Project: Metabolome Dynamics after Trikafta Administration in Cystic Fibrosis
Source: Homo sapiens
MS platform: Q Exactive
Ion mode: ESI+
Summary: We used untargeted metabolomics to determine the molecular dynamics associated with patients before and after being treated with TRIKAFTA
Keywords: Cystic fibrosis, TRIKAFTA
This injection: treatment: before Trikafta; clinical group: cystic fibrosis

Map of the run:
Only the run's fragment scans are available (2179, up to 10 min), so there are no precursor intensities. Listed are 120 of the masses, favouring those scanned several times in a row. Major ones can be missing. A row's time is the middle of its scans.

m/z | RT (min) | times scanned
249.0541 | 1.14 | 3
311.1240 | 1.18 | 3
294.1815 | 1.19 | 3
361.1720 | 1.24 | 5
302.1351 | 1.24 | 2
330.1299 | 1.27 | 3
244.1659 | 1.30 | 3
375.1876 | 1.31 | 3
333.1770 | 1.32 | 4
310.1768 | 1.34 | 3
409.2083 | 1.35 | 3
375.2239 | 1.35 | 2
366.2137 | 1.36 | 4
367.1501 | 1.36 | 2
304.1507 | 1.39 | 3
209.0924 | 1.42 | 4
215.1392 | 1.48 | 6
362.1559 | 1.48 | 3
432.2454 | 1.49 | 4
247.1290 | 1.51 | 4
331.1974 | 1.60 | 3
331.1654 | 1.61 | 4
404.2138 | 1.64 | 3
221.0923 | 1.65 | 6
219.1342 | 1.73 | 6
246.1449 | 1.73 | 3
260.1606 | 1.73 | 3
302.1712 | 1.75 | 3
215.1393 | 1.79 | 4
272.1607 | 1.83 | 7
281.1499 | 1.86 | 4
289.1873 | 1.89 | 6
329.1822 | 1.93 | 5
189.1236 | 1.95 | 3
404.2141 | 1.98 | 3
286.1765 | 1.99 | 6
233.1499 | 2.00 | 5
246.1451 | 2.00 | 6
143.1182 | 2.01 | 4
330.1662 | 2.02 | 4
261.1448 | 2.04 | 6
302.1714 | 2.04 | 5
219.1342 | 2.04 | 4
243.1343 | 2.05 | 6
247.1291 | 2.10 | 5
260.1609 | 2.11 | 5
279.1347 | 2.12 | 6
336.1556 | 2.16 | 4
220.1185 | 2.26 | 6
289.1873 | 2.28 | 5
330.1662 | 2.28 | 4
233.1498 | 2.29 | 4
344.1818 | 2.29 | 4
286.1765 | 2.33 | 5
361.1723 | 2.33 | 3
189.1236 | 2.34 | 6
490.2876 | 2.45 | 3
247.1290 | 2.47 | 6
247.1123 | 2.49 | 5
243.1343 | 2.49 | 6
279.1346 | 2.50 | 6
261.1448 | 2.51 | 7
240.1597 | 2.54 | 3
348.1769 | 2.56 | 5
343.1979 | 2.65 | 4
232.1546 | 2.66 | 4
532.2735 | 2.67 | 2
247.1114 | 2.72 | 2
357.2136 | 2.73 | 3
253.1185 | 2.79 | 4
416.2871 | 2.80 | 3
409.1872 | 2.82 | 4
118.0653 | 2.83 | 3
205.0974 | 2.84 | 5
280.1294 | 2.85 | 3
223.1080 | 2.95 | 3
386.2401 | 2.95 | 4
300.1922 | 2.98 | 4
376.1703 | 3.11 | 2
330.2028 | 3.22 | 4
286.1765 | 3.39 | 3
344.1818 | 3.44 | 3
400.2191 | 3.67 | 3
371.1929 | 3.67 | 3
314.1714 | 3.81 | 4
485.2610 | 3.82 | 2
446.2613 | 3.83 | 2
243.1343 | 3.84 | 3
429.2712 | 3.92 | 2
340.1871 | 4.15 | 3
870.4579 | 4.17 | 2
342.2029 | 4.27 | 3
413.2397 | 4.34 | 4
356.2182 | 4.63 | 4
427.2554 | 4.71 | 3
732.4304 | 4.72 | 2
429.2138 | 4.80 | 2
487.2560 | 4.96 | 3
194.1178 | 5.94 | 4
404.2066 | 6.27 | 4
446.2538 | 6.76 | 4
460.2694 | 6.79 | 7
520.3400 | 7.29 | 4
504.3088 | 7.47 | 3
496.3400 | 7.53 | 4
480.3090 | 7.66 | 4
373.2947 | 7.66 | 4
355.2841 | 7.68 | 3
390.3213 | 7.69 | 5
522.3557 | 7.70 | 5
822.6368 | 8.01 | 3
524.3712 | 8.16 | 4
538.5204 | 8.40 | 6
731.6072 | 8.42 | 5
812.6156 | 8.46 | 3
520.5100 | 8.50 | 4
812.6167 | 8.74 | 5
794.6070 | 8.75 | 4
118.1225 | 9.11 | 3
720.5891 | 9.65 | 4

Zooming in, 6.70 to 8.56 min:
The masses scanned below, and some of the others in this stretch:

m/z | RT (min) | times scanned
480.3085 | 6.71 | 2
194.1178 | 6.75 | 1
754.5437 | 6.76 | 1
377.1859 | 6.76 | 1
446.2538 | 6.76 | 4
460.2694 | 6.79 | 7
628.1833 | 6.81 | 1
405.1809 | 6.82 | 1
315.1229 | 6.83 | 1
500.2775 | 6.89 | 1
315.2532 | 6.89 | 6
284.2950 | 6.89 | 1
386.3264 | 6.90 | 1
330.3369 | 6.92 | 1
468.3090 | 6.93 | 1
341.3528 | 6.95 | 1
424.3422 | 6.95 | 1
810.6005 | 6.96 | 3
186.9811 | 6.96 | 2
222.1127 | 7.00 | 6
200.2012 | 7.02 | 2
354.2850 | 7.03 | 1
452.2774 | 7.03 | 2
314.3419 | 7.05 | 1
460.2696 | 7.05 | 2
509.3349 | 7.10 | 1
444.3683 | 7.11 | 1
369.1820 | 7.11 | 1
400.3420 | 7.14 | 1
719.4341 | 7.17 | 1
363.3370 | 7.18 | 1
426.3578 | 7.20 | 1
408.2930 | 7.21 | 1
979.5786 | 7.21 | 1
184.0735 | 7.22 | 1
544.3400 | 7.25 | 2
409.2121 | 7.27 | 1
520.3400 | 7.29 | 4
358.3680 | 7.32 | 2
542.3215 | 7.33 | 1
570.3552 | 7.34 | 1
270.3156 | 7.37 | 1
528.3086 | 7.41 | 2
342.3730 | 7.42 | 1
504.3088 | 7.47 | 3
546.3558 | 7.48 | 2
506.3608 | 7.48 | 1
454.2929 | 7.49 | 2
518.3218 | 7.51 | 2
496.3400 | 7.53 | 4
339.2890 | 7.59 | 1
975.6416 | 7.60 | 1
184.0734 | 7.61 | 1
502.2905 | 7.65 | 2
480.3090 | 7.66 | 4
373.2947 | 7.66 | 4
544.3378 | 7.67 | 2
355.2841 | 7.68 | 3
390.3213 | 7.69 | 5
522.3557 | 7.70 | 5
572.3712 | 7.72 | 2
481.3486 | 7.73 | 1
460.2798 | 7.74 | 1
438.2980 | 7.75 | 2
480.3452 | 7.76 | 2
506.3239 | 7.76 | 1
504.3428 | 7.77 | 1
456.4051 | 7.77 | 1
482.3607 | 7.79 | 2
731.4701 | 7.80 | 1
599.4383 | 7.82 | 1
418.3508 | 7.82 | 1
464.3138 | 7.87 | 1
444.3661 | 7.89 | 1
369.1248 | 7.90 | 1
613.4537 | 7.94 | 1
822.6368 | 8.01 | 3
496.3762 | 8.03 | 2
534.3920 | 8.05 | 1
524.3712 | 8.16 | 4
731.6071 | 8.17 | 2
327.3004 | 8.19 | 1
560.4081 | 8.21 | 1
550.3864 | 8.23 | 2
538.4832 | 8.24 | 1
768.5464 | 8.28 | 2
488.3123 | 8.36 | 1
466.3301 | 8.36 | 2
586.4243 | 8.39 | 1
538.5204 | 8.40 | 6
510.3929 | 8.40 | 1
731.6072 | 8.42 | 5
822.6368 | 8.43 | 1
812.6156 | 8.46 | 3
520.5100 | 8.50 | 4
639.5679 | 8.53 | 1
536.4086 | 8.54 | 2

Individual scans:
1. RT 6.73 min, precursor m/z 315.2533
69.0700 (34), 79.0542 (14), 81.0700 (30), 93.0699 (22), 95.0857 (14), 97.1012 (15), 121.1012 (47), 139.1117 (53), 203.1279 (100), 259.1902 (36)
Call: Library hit: Dibutyl sebacate; C18H34O4; [M+H]+; CCCCOC(=O)CCCCCCCCC(=O)OCCCC. Belongs to Lipids and lipid-like molecules / Fatty Acyls.
Peak assignments: 69.0700 = C5H9+; 79.0542 = C6H7+; 81.0700 = C6H9+; 93.0699 = C7H9+; 95.0857 = C7H11+; 97.1012 = C7H13+; 121.1012 = C9H13+; 139.1117 = C9H15O+; 203.1279 = C10H19O4+; 259.1902 = C14H27O4+ from *OC(=O)CCCCCCCCC(=O)OCCCC

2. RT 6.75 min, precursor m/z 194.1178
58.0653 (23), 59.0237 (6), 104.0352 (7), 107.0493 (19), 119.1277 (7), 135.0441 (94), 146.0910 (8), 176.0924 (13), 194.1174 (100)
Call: [M]+ of C11H16NO2; best candidate, uncertain: (4-carboxyphenyl)methyl-trimethylazanium, C[N+](C)(C)Cc1ccc(C(=O)O)cc1.
Structure candidates for C11H16NO2 [M]+, most likely first: (4-carboxyphenyl)methyl-trimethylazanium, C[N+](C)(C)Cc1ccc(C(=O)O)cc1: 0.56; (3-carboxyphenyl)methyl-trimethylazanium, C[N+](C)(C)Cc1cccc(C(=O)O)c1: 0.06; other: 0.38
Peak assignments: 58.0653 = C3H8N+; 107.0493 = C7H7O+ (loss of C4H9NO); 135.0441 = C8H7O2+ (loss of C3H9N); 194.1174 = C11H16NO2+ precursor

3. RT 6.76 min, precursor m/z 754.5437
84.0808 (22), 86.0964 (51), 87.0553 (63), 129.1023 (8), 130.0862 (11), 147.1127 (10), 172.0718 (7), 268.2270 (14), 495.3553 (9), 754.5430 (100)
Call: Ion C38H72N7O8+, likely [M+H]+ of C38H71N7O8; structure open.
Peak assignments: 84.0808 = C5H10N+; 86.0964 = C5H12N+; 87.0553 = C3H7N2O+; 129.1023 = C6H13N2O+; 130.0862 = C6H12NO2+; 147.1127 = C6H15N2O2+; 172.0718 = C6H10N3O3+; 268.2270 = C16H30NO2+; 495.3553 = C26H47N4O5+; 754.5430 = C38H72N7O8+ precursor

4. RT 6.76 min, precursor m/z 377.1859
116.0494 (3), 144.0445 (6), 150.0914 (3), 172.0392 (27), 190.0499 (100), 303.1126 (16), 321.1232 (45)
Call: Neutral losses: C4H8 to 321.1232. Tentative formulas, best first: C23H25N2O3+ 0.89; C15H29N4O5S+ 0.10. If right, neutral C23H24N2O3, [M+H]+. Assuming C23H25N2O3+: assigned product ions: 321.1232 C19H17N2O3+, 303.1126 C19H15N2O2+, 190.0499 C10H8NO3+, 172.0392 C10H6NO2+, 144.0445 C9H6NO+.

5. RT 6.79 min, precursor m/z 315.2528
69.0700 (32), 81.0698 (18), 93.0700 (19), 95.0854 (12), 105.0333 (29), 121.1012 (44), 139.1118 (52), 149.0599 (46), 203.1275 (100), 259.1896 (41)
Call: Formula C18H34O4, ion [M+H]+. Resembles Dibutyl sebacate (CCCCOC(=O)CCCCCCCCC(=O)OCCCC) but not peak for peak; possibly an isomer. Compound class: Lipids and lipid-like molecules > Fatty Acyls.
Peak assignments: 69.0700 = C5H9+; 81.0698 = C6H9+; 93.0700 = C7H9+; 95.0854 = C7H11+; 121.1012 = C9H13+; 139.1118 = C9H15O+; 203.1275 = C10H19O4+; 259.1896 = C14H27O4+ (loss of C4H8)

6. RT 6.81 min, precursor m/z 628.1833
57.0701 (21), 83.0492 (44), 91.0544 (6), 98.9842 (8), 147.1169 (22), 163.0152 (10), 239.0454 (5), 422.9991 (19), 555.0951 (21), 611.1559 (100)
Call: Neutral losses: NH3 to 611.1559. Small ions: 147.1169 C11H15+, 91.0544 C7H7+, 83.0492 C5H7O+, 57.0701 C4H9+.

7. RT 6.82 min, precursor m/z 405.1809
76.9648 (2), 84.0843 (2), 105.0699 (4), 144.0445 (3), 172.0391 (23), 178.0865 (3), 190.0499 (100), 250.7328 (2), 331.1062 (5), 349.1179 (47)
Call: Neutral losses: C4H8 to 349.1179. Tentative formulas, best first: C24H25N2O4+ 0.79; C16H29N4O6S+ 0.12. If right, neutral C24H24N2O4, [M+H]+. Assuming C24H25N2O4+: peaks explained: 349.1179 C20H17N2O4+, 190.0499 C10H8NO3+, 172.0391 C10H6NO2+.

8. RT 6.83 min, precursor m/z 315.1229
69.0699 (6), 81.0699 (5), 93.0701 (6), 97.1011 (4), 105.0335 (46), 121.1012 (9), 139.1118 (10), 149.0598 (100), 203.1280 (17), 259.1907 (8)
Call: [M+H]+ of C18H18O5; best candidate, uncertain: Diethylene glycol dibenzoate, O=C(OCCOCCOC(=O)c1ccccc1)c1ccccc1.
Structure candidates for C18H18O5 [M+H]+, most likely first: Diethylene glycol dibenzoate, O=C(OCCOCCOC(=O)c1ccccc1)c1ccccc1: 0.61; other: 0.39
Peak assignments: 69.0699 = C5H9+; 81.0699 = C6H9+; 93.0701 = C7H9+; 105.0335 = C7H5O+; 121.1012 = C9H13+; 149.0598 = C9H9O2+

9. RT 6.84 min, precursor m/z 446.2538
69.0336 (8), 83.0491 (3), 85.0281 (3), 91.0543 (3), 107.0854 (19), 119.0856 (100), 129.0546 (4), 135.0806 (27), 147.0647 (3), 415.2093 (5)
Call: Ion C25H36NO6+, likely [M+NH4]+ of C25H32O6; structure open.
Structure candidates for C25H32O6 [M+NH4]+, most likely first: Cc1ccc(C2OC(C(O)CO)C3OC(c4ccc(C)c(C)c4)OC(C)C3O2)cc1C: 0.13; Cc1ccc(C2OC3COC(c4ccc(C(C)C)cc4)OC3C(C(O)CO)O2)cc1C: 0.09; Cc1ccc(C2OCC3OC(c4ccc(C(C)C)cc4)OC(C(O)CO)C3O2)cc1C: 0.05; other: 0.73
Peak assignments: 69.0336 = C4H5O+; 107.0854 = C8H11+; 119.0856 = C9H11+; 135.0806 = C9H11O+

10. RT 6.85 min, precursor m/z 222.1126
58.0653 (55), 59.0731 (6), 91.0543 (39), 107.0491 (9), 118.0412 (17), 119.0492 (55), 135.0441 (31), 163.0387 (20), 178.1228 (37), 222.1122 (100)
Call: The ion is C12H16NO3+.
Peak assignments: 58.0653 = C3H8N+; 91.0543 = C7H7+; 107.0491 = C7H7O+; 118.0412 = C8H6O+•; 119.0492 = C8H7O+; 135.0441 = C8H7O2+ (loss of C4H9NO); 163.0387 = C9H7O3+ (loss of C3H9N); 178.1228 = C11H16NO+ (loss of CO2); 222.1122 = C12H16NO3+ precursor

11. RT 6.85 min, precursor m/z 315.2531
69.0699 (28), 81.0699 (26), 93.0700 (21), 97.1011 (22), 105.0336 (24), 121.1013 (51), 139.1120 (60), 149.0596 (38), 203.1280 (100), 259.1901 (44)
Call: [M+H]+ of C18H34O4. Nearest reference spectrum Dibutyl sebacate, CCCCOC(=O)CCCCCCCCC(=O)OCCCC; the fit is partial, so an isomer is as likely. Compound class: Lipids and lipid-like molecules > Fatty Acyls.
Peak assignments: 69.0699 = C5H9+; 81.0699 = C6H9+; 93.0700 = C7H9+; 97.1011 = C7H13+; 121.1013 = C9H13+; 139.1120 = C9H15O+; 203.1280 = C10H19O4+; 259.1901 = C14H27O4+ (loss of C4H8)

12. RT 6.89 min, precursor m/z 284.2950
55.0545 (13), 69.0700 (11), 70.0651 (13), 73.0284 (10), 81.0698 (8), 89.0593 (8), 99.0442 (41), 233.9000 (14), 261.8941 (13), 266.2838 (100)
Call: Tentatively the lipid SPB 18:1;O (C18H37NO, [M+H]+).
Peak assignments: 55.0545 = C4H7+; 69.0700 = C5H9+; 70.0651 = C4H8N+; 81.0698 = C6H9+; 266.2838 = C18H36N+ (loss of H2O)

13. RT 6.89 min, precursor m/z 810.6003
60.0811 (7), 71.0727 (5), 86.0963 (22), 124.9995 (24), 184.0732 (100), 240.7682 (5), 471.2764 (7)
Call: Fragments are those of a phosphatidylcholine. Mass fits PC 38:4, C46H84NO8P, as [M+H]+.
Peak assignments: 60.0811 = C3H10N+; 86.0963 = C5H12N+; 124.9995 = C2H6O4P+; 184.0732 = C5H15NO4P+

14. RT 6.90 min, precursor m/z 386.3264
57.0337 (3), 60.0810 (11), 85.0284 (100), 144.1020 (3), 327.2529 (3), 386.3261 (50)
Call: acylcarnitine; CAR 15:0; C22H43NO4; [M+H]+.
Peak assignments: 60.0810 = C3H10N+; 85.0284 = C4H5O2+; 386.3261 = C22H44NO4+ precursor

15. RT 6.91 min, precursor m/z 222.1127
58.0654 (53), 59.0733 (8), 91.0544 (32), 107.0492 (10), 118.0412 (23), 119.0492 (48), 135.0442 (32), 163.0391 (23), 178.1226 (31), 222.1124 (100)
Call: The ion is C12H16NO3+.
Peak assignments: 58.0654 = C3H8N+; 91.0544 = C7H7+; 107.0492 = C7H7O+; 118.0412 = C8H6O+•; 119.0492 = C8H7O+; 135.0442 = C8H7O2+ (loss of C4H9NO); 163.0391 = C9H7O3+ (loss of C3H9N); 178.1226 = C11H16NO+ (loss of CO2); 222.1124 = C12H16NO3+ precursor

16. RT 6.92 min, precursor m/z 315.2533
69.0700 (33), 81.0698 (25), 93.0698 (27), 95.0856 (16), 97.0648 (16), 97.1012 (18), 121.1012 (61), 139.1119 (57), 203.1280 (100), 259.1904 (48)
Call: Level 2: Dibutyl sebacate | C18H34O4 | [M+H]+ | CCCCOC(=O)CCCCCCCCC(=O)OCCCC A positional isomer or stereoisomer could give the same spectrum. Class: Lipids and lipid-like molecules > Fatty Acyls.
Peak assignments: 69.0700 = C5H9+; 81.0698 = C6H9+; 93.0698 = C7H9+; 95.0856 = C7H11+; 97.0648 = C6H9O+; 97.1012 = C7H13+; 121.1012 = C9H13+; 139.1119 = C9H15O+; 203.1280 = C10H19O4+; 259.1904 = C14H27O4+ from *OC(=O)CCCCCCCCC(=O)OCCCC

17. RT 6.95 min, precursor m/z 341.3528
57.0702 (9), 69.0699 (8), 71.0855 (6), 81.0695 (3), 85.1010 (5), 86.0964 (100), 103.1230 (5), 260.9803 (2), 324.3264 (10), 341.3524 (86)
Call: Ion C21H45N2O+, likely [M+H]+ of C21H44N2O; structure open. Class: Fatty Acyls.
Structure candidates for C21H44N2O [M+H]+, most likely first: N-(5-aminopentyl)hexadecanamide, CCCCCCCCCCCCCCCC(=O)NCCCCCN (in silico): 0.11; other: 0.89
Peak assignments: 57.0702 = C4H9+; 69.0699 = C5H9+; 71.0855 = C5H11+; 85.1010 = C6H13+; 86.0964 = C5H12N+; 103.1230 = C5H15N2+; 324.3264 = C21H42NO+ (loss of NH3); 341.3524 = C21H45N2O+ precursor

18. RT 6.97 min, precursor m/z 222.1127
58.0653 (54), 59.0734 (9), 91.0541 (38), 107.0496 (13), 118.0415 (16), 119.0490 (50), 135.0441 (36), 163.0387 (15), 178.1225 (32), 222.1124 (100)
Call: The ion is C12H16NO3+.
Peak assignments: 58.0653 = C3H8N+; 91.0541 = C7H7+; 107.0496 = C7H7O+; 118.0415 = C8H6O+•; 119.0490 = C8H7O+; 135.0441 = C8H7O2+ (loss of C4H9NO); 163.0387 = C9H7O3+ (loss of C3H9N); 178.1225 = C11H16NO+ (loss of CO2); 222.1124 = C12H16NO3+ precursor

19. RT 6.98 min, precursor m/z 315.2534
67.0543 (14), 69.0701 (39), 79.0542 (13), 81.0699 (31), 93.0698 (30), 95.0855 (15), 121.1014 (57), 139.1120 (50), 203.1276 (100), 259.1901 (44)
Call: C18H34O4, seen as [M+H]+. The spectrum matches Dibutyl sebacate, CCCCOC(=O)CCCCCCCCC(=O)OCCCC (MSI level 2). Compound class: Fatty Acyls.
Peak assignments: 67.0543 = C5H7+; 69.0701 = C5H9+; 79.0542 = C6H7+; 81.0699 = C6H9+; 93.0698 = C7H9+; 95.0855 = C7H11+; 121.1014 = C9H13+; 139.1120 = C9H15O+; 203.1276 = C10H19O4+; 259.1901 = C14H27O4+ from *OC(=O)CCCCCCCCC(=O)OCCCC

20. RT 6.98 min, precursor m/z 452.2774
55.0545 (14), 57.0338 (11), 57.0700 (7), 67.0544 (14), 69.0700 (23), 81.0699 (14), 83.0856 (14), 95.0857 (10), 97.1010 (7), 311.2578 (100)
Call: LPE 16:1, C21H42NO7P, [M+H]+; lysophosphatidylethanolamine by its class-specific fragments. The chain is known only by its carbons and double bonds.
Peak assignments: 55.0545 = C4H7+; 57.0338 = C3H5O+; 57.0700 = C4H9+; 67.0544 = C5H7+; 69.0700 = C5H9+; 81.0699 = C6H9+; 83.0856 = C6H11+; 95.0857 = C7H11+; 97.1010 = C7H13+; 311.2578 = C19H35O3+

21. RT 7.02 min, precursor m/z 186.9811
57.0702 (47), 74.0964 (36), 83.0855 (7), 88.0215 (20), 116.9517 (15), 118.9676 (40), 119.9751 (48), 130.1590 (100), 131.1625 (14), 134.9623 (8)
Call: Reads as inorganic or metal-containing ion. A better scan would help confirm this.

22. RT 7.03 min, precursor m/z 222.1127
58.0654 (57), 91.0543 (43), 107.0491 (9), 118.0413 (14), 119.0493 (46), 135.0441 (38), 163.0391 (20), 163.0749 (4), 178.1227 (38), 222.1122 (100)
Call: The ion is C12H16NO3+.
Peak assignments: 58.0654 = C3H8N+; 91.0543 = C7H7+; 107.0491 = C7H7O+; 118.0413 = C8H6O+•; 119.0493 = C8H7O+; 135.0441 = C8H7O2+ (loss of C4H9NO); 163.0391 = C9H7O3+ (loss of C3H9N); 163.0749 = C10H11O2+ (loss of C2H5NO); 178.1227 = C11H16NO+ (loss of CO2); 222.1122 = C12H16NO3+ precursor

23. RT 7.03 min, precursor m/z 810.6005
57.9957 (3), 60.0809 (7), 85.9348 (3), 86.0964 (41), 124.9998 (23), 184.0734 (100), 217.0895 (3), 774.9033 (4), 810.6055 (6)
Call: PC 38:4, C46H84NO8P, [M+H]+; phosphatidylcholine by its class-specific fragments. Sum composition; the individual chains are not resolved.
Peak assignments: 60.0809 = C3H10N+; 86.0964 = C5H12N+; 124.9998 = C2H6O4P+; 184.0734 = C5H15NO4P+; 810.6055 = C46H85NO8P+ precursor

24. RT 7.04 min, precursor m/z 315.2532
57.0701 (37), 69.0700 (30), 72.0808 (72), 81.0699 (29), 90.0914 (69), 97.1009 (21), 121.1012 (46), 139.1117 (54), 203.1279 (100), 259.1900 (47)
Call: Likely Dibutyl sebacate, CCCCOC(=O)CCCCCCCCC(=O)OCCCC or a close isomer (C18H34O4, [M+H]+).
Structure candidates for C18H34O4 [M+H]+, most likely first: Dibutyl sebacate, CCCCOC(=O)CCCCCCCCC(=O)OCCCC: 0.28; 1-O-butyl 10-O-(2-methylpropyl) decanedioate, CCCCOC(=O)CCCCCCCCC(=O)OCC(C)C: 0.06; 10-octoxy-10-oxodecanoic acid, CCCCCCCCOC(=O)CCCCCCCCC(=O)O: 0.05; other: 0.61
Peak assignments: 57.0701 = C4H9+; 69.0700 = C5H9+; 81.0699 = C6H9+; 97.1009 = C7H13+; 121.1012 = C9H13+; 139.1117 = C9H15O+; 203.1279 = C10H19O4+; 259.1900 = C14H27O4+ (loss of C4H8)

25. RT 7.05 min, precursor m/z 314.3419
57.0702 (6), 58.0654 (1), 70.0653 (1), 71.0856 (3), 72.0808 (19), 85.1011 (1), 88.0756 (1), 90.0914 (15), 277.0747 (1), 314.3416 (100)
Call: Likely hexadecyl-(2-hydroxyethyl)-dimethylazanium, CCCCCCCCCCCCCCCC[N+](C)(C)CCO or a close isomer (C20H44NO, [M]+). Class: Organonitrogen compounds.
Peak assignments: 57.0702 = C4H9+; 58.0654 = C3H8N+; 70.0653 = C4H8N+; 71.0856 = C5H11+; 72.0808 = C4H10N+; 85.1011 = C6H13+; 88.0756 = C4H10NO+; 90.0914 = C4H12NO+; 314.3416 = C20H44NO+ precursor

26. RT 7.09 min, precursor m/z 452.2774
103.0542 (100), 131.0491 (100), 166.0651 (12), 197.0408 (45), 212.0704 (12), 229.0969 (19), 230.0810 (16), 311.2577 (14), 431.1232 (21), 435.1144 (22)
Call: Tentatively the lipid LPE 16:1 (C21H42NO7P, [M+H]+). A better scan would help confirm this.
Peak assignments: 103.0542 = C8H7+; 131.0491 = C9H7O+; 166.0651 = C12H8N+; 311.2577 = C19H35O3+

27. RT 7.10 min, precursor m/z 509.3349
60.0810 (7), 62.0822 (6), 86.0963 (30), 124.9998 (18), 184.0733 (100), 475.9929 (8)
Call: The ion is C24H50N2O7P+.
Structure candidates for C24H49N2O7P [M+H]+, most likely first: CCCCCCCCCCCCCCCC(=O)NC(COP(=O)([O-])OCC[N+](C)(C)C)C(=O)O: 0.14; other: 0.86
Peak assignments: 60.0810 = C3H10N+; 86.0963 = C5H12N+; 124.9998 = C2H6O4P+; 184.0733 = C5H15NO4P+

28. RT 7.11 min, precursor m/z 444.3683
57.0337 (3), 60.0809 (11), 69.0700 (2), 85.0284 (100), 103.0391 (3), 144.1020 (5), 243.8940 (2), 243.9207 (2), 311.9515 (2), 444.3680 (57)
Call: acylcarnitine; CAR 18:0;O; C25H49NO5; [M+H]+. Only the carbons, unsaturation and extra oxygens of the chain are known.
Peak assignments: 60.0809 = C3H10N+; 85.0284 = C4H5O2+; 144.1020 = C7H14NO2+; 444.3680 = C25H50NO5+ precursor

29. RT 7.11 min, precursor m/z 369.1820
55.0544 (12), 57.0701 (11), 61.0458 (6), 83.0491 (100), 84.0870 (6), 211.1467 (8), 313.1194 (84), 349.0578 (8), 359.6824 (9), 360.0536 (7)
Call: Neutral losses: C4H8 to 313.1194. Small ions: 83.0491 C5H7O+, 57.0701 C4H9+, 55.0544 C4H7+. Tentative formulas, best first: C21H25N2O4+ 0.35; C19H30O5P+ 0.08.

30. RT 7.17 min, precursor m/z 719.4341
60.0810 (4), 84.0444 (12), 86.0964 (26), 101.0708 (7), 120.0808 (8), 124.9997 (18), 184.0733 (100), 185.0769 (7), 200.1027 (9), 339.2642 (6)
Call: Small ions: 120.0808 C8H10N+, 101.0708 C4H9N2O+, 86.0964 C5H12N+, 84.0444 C4H6NO+.

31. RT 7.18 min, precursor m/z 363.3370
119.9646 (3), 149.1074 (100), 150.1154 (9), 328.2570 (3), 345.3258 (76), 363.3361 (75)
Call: Ion C23H43N2O+, likely [M+H]+ of C23H42N2O; structure open.
Peak assignments: 149.1074 = C9H13N2+; 345.3258 = C23H41N2+ (loss of H2O); 363.3361 = C23H43N2O+ precursor

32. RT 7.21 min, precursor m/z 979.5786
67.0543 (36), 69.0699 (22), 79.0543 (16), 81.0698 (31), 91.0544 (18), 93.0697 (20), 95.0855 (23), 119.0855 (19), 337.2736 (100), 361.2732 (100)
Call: Small ions: 119.0855 C9H11+, 95.0855 C7H11+, 93.0697 C7H9+, 91.0544 C7H7+, 81.0698 C6H9+, 79.0543 C6H7+, 69.0699 C5H9+, 67.0543 C5H7+. Possible markers: 91.0544 (benzyl or tropylium).

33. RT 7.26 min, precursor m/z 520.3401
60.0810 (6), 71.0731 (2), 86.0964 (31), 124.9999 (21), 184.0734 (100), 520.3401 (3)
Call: C26H50NO7P, seen as [M+H]+: LPC 18:2. Class: lysophosphatidylcholine.
Peak assignments: 86.0964 = C5H12N+; 124.9999 = C2H6O4P+; 184.0734 = C5H15NO4P+; 520.3401 = C26H51NO7P+ precursor

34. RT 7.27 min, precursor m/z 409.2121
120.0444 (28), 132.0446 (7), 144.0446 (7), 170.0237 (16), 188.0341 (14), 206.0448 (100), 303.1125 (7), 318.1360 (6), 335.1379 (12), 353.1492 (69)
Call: Level 4: C24H28N2O4 | [M+H]+.
Peak assignments: 120.0444 = C7H6NO+; 132.0446 = C8H6NO+; 144.0446 = C9H6NO+; 188.0341 = C10H6NO3+; 206.0448 = C10H8NO4+; 335.1379 = C20H19N2O3+ (loss of C4H10O); 353.1492 = C20H21N2O4+ (loss of C4H8)

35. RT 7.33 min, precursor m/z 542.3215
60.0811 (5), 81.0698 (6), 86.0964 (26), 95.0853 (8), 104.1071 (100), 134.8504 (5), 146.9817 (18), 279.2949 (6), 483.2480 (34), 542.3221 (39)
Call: Elutes with scan 33, and together they fit one molecule, C26H50NO7P, as [M+H]+ there and [M+Na]+ here. The ion is then C26H50NNaO7P+.
Peak assignments: 60.0811 = C3H10N+; 81.0698 = C6H9+; 86.0964 = C5H12N+; 95.0853 = C7H11+; 104.1071 = C5H14NO+; 146.9817 = C2H5NaO4P+; 483.2480 = C23H41NaO7P+ (loss of C3H9N); 542.3221 = C26H50NNaO7P+ precursor

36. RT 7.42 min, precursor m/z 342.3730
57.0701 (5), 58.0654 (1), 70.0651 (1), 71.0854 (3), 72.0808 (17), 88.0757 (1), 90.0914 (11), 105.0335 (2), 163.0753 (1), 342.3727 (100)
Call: [M]+ of C22H48NO; a weak lead is 2-hydroxyethyl-dimethyl-octadecylazanium, CCCCCCCCCCCCCCCCCC[N+](C)(C)CCO or something close to it. Class: Organonitrogen compounds.
Peak assignments: 57.0701 = C4H9+; 58.0654 = C3H8N+; 70.0651 = C4H8N+; 71.0854 = C5H11+; 72.0808 = C4H10N+; 88.0757 = C4H10NO+; 90.0914 = C4H12NO+; 342.3727 = C22H48NO+ precursor

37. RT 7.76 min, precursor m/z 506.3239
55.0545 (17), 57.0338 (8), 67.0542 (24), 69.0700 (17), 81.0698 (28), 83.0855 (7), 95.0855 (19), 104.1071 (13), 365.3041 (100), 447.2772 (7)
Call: lysophosphatidylethanolamine; LPE 20:2; C25H48NO7P; [M+H]+.
Peak assignments: 55.0545 = C4H7+; 57.0338 = C3H5O+; 67.0542 = C5H7+; 69.0700 = C5H9+; 81.0698 = C6H9+; 83.0855 = C6H11+; 95.0855 = C7H11+; 365.3041 = C23H41O3+

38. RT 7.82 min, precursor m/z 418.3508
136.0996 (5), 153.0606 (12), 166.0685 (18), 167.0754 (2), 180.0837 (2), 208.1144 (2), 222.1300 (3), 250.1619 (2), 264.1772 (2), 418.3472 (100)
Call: Tentative formulas, best first: C27H48NS+ 0.18.

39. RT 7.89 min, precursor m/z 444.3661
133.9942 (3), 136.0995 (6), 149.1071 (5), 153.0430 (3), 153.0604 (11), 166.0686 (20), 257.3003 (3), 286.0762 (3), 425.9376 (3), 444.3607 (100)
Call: Small ions: 149.1071 C9H13N2+.

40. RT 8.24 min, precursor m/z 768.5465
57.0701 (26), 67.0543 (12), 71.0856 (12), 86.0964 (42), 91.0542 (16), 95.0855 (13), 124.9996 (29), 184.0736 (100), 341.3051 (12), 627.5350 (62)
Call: Small ions: 95.0855 C7H11+, 91.0542 C7H7+, 86.0964 C5H12N+, 71.0856 C5H11+, 67.0543 C5H7+, 57.0701 C4H9+. Possible markers: 91.0542 (benzyl or tropylium).

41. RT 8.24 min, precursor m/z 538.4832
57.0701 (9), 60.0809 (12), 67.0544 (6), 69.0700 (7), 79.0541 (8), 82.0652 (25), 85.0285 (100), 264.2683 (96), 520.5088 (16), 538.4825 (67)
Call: The ion is C33H64NO4+. Class: Fatty Acyls. A better scan would help confirm this.
Peak assignments: 57.0701 = C4H9+; 60.0809 = C3H10N+; 67.0544 = C5H7+; 69.0700 = C5H9+; 79.0541 = C6H7+; 82.0652 = C5H8N+; 85.0285 = C4H5O2+; 264.2683 = C18H34N+; 538.4825 = C33H64NO4+ precursor

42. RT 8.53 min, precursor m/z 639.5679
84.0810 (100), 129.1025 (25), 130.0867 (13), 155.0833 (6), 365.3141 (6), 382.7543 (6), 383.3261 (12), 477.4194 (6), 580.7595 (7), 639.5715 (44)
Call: Ion C38H75N2O5+, likely [M+H]+ of C38H74N2O5; structure open.
Structure candidates for C38H74N2O5 [M+H]+, most likely first: CCCCCCCCCCCCCCCC(=O)OC(CCCCCCCCCCCCC)CC(=O)NC(CCCCN)C(=O)O (in silico): 0.06; NCCCCC(NC(=O)CCCCCCCCCCCCCCCCCCCCCCCCCCCCCCC(=O)O)C(=O)O (in silico): 0.04; other: 0.90
Peak assignments: 84.0810 = C5H10N+; 129.1025 = C6H13N2O+; 130.0867 = C6H12NO2+; 383.3261 = C22H43N2O3+; 639.5715 = C38H75N2O5+ precursor

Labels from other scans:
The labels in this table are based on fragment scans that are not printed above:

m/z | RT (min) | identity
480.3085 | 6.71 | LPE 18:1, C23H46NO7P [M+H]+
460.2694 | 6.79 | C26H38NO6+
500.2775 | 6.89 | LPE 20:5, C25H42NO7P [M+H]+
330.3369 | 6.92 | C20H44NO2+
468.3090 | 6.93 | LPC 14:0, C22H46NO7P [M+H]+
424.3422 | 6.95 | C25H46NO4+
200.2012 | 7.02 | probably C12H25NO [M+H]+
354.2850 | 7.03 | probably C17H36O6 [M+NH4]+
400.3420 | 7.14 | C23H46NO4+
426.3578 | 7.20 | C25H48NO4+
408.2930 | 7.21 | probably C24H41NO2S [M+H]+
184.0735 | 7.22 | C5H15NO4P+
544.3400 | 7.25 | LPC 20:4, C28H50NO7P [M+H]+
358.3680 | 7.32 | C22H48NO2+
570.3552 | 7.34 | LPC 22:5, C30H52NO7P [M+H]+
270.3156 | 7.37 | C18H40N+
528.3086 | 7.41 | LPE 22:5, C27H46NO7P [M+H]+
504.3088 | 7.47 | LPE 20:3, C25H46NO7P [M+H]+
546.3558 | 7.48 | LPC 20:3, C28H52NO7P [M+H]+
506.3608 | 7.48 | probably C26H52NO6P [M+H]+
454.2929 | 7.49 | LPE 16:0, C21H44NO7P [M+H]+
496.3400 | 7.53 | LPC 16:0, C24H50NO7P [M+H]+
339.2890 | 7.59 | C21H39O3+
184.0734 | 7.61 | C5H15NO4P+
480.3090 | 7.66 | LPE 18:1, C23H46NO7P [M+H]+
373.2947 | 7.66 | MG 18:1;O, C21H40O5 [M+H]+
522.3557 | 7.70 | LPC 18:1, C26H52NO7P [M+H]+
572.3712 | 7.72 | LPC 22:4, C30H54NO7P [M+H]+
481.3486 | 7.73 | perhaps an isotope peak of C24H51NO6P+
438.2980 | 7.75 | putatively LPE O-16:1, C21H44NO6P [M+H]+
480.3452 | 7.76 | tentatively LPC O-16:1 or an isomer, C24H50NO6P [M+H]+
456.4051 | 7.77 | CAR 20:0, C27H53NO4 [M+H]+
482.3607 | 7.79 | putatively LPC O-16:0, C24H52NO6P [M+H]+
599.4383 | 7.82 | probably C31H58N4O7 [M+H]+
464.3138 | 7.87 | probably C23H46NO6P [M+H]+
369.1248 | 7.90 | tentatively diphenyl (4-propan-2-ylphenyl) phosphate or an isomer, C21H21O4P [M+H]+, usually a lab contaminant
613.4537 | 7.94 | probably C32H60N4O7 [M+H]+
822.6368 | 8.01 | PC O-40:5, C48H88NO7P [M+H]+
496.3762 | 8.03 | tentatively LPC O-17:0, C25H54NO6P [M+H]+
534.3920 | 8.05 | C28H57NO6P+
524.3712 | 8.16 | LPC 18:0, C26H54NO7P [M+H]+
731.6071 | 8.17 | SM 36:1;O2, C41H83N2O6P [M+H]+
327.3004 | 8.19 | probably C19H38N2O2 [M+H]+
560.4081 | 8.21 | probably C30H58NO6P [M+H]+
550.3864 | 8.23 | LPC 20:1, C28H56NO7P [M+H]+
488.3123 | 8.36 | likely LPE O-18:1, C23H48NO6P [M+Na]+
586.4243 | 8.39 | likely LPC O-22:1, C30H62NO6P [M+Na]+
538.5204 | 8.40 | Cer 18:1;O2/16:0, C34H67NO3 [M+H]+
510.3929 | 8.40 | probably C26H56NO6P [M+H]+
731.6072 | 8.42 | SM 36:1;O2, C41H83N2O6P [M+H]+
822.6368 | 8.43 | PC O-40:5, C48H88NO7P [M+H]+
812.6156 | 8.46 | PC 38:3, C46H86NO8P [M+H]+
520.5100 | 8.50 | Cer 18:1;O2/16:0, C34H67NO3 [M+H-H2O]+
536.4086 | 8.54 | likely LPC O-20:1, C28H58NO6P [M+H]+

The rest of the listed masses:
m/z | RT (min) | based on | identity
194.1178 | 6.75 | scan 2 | tentatively (4-carboxyphenyl)methyl-trimethylazanium, C11H16NO2 [M]+, usually a lab contaminant
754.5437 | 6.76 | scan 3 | probably C38H71N7O8 [M+H]+
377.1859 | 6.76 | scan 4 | unlabelled
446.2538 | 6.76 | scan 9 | probably C25H32O6 [M+NH4]+
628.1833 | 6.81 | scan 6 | unlabelled
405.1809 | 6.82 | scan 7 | unlabelled
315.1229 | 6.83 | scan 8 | tentatively Diethylene glycol dibenzoate, C18H18O5 [M+H]+, usually a lab contaminant
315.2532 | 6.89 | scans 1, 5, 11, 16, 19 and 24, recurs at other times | putatively Dibutyl sebacate, C18H34O4 [M+H]+, usually a lab contaminant (perhaps background, or a peak's tail)
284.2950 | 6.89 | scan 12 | tentatively SPB 18:1;O, C18H37NO [M+H]+
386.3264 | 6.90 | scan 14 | CAR 15:0, C22H43NO4 [M+H]+
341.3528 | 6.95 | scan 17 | probably C21H44N2O [M+H]+
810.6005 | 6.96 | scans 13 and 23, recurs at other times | PC 38:4, C46H84NO8P [M+H]+ (perhaps background, or a peak's tail)
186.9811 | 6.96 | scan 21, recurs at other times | probably an inorganic or metal-containing ion (perhaps background, or a peak's tail)
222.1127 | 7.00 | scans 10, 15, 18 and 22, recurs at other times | C12H16NO3+ (perhaps background, or a peak's tail)
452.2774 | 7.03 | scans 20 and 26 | LPE 16:1, C21H42NO7P [M+H]+
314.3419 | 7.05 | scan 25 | likely hexadecyl-(2-hydroxyethyl)-dimethylazanium or an isomer, C20H44NO [M]+, usually a lab contaminant
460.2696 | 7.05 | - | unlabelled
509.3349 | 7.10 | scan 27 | C24H50N2O7P+
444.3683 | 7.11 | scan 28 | CAR 18:0;O, C25H49NO5 [M+H]+
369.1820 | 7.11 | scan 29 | unlabelled
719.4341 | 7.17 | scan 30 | unlabelled
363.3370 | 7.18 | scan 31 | probably C23H42N2O [M+H]+
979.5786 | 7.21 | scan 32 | unlabelled
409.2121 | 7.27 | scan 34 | probably C24H28N2O4 [M+H]+
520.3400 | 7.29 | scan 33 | putatively LPC 18:2, C26H50NO7P [M+H]+
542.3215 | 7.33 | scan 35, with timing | probably [M+Na]+ of the molecule that gives 520.3400 (putatively LPC 18:2)
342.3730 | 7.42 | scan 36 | tentatively 2-hydroxyethyl-dimethyl-octadecylazanium or an isomer, C22H48NO [M]+, usually a lab contaminant
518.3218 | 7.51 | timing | probably [M+Na]+ of the molecule that gives 496.3400 (LPC 16:0)
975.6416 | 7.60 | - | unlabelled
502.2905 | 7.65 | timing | probably [M+Na]+ of the molecule that gives 480.3090 (LPE 18:1)
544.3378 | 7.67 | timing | probably [M+Na]+ of the molecule that gives 522.3557 (LPC 18:1)
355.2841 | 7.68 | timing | probably [M+H-H2O]+ of the molecule that gives 373.2947 (MG 18:1;O)
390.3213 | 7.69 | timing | probably [M+NH4]+ of the molecule that gives 373.2947 (MG 18:1;O)
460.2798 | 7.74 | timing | probably [M+Na]+ of the molecule that gives 438.2980 (putatively LPE O-16:1)
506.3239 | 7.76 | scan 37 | LPE 20:2, C25H48NO7P [M+H]+
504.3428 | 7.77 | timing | probably [M+Na]+ of the molecule that gives 482.3607 (putatively LPC O-16:0)
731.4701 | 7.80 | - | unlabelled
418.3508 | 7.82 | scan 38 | unlabelled
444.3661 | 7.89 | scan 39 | unlabelled
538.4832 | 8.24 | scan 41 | probably C33H64NO4+
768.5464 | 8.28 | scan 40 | unlabelled
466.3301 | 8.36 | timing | probably [M+H]+ of the molecule that gives 488.3123 (likely LPE O-18:1)
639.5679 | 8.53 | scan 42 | probably C38H74N2O5 [M+H]+

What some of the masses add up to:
- At 7.29 min, 2 masses probably come from one molecule, putatively LPC 18:2 (C26H50NO7P): 520.3400 [M+H]+ and 542.3215 [M+Na]+.
- At 7.53 min, 2 masses probably come from one molecule, LPC 16:0 (C24H50NO7P): 496.3400 [M+H]+ and 518.3218 [M+Na]+.
- At 7.66 min, 2 masses probably come from one molecule, LPE 18:1 (C23H46NO7P): 480.3090 [M+H]+ and 502.2905 [M+Na]+.
- At 7.66 min, 3 masses probably come from one molecule, MG 18:1;O (C21H40O5): 373.2947 [M+H]+, 390.3213 [M+NH4]+ and 355.2841 [M+H-H2O]+.
- At 7.70 min, 2 masses probably come from one molecule, LPC 18:1 (C26H52NO7P): 522.3557 [M+H]+ and 544.3378 [M+Na]+.
- At 7.75 min, 2 masses probably come from one molecule, putatively LPE O-16:1 (C21H44NO6P): 438.2980 [M+H]+ and 460.2798 [M+Na]+.
- At 7.79 min, 2 masses probably come from one molecule, putatively LPC O-16:0 (C24H52NO6P): 482.3607 [M+H]+ and 504.3428 [M+Na]+.
- At 8.36 min, 2 masses probably come from one molecule, likely LPE O-18:1 (C23H48NO6P): 488.3123 [M+Na]+ and 466.3301 [M+H]+.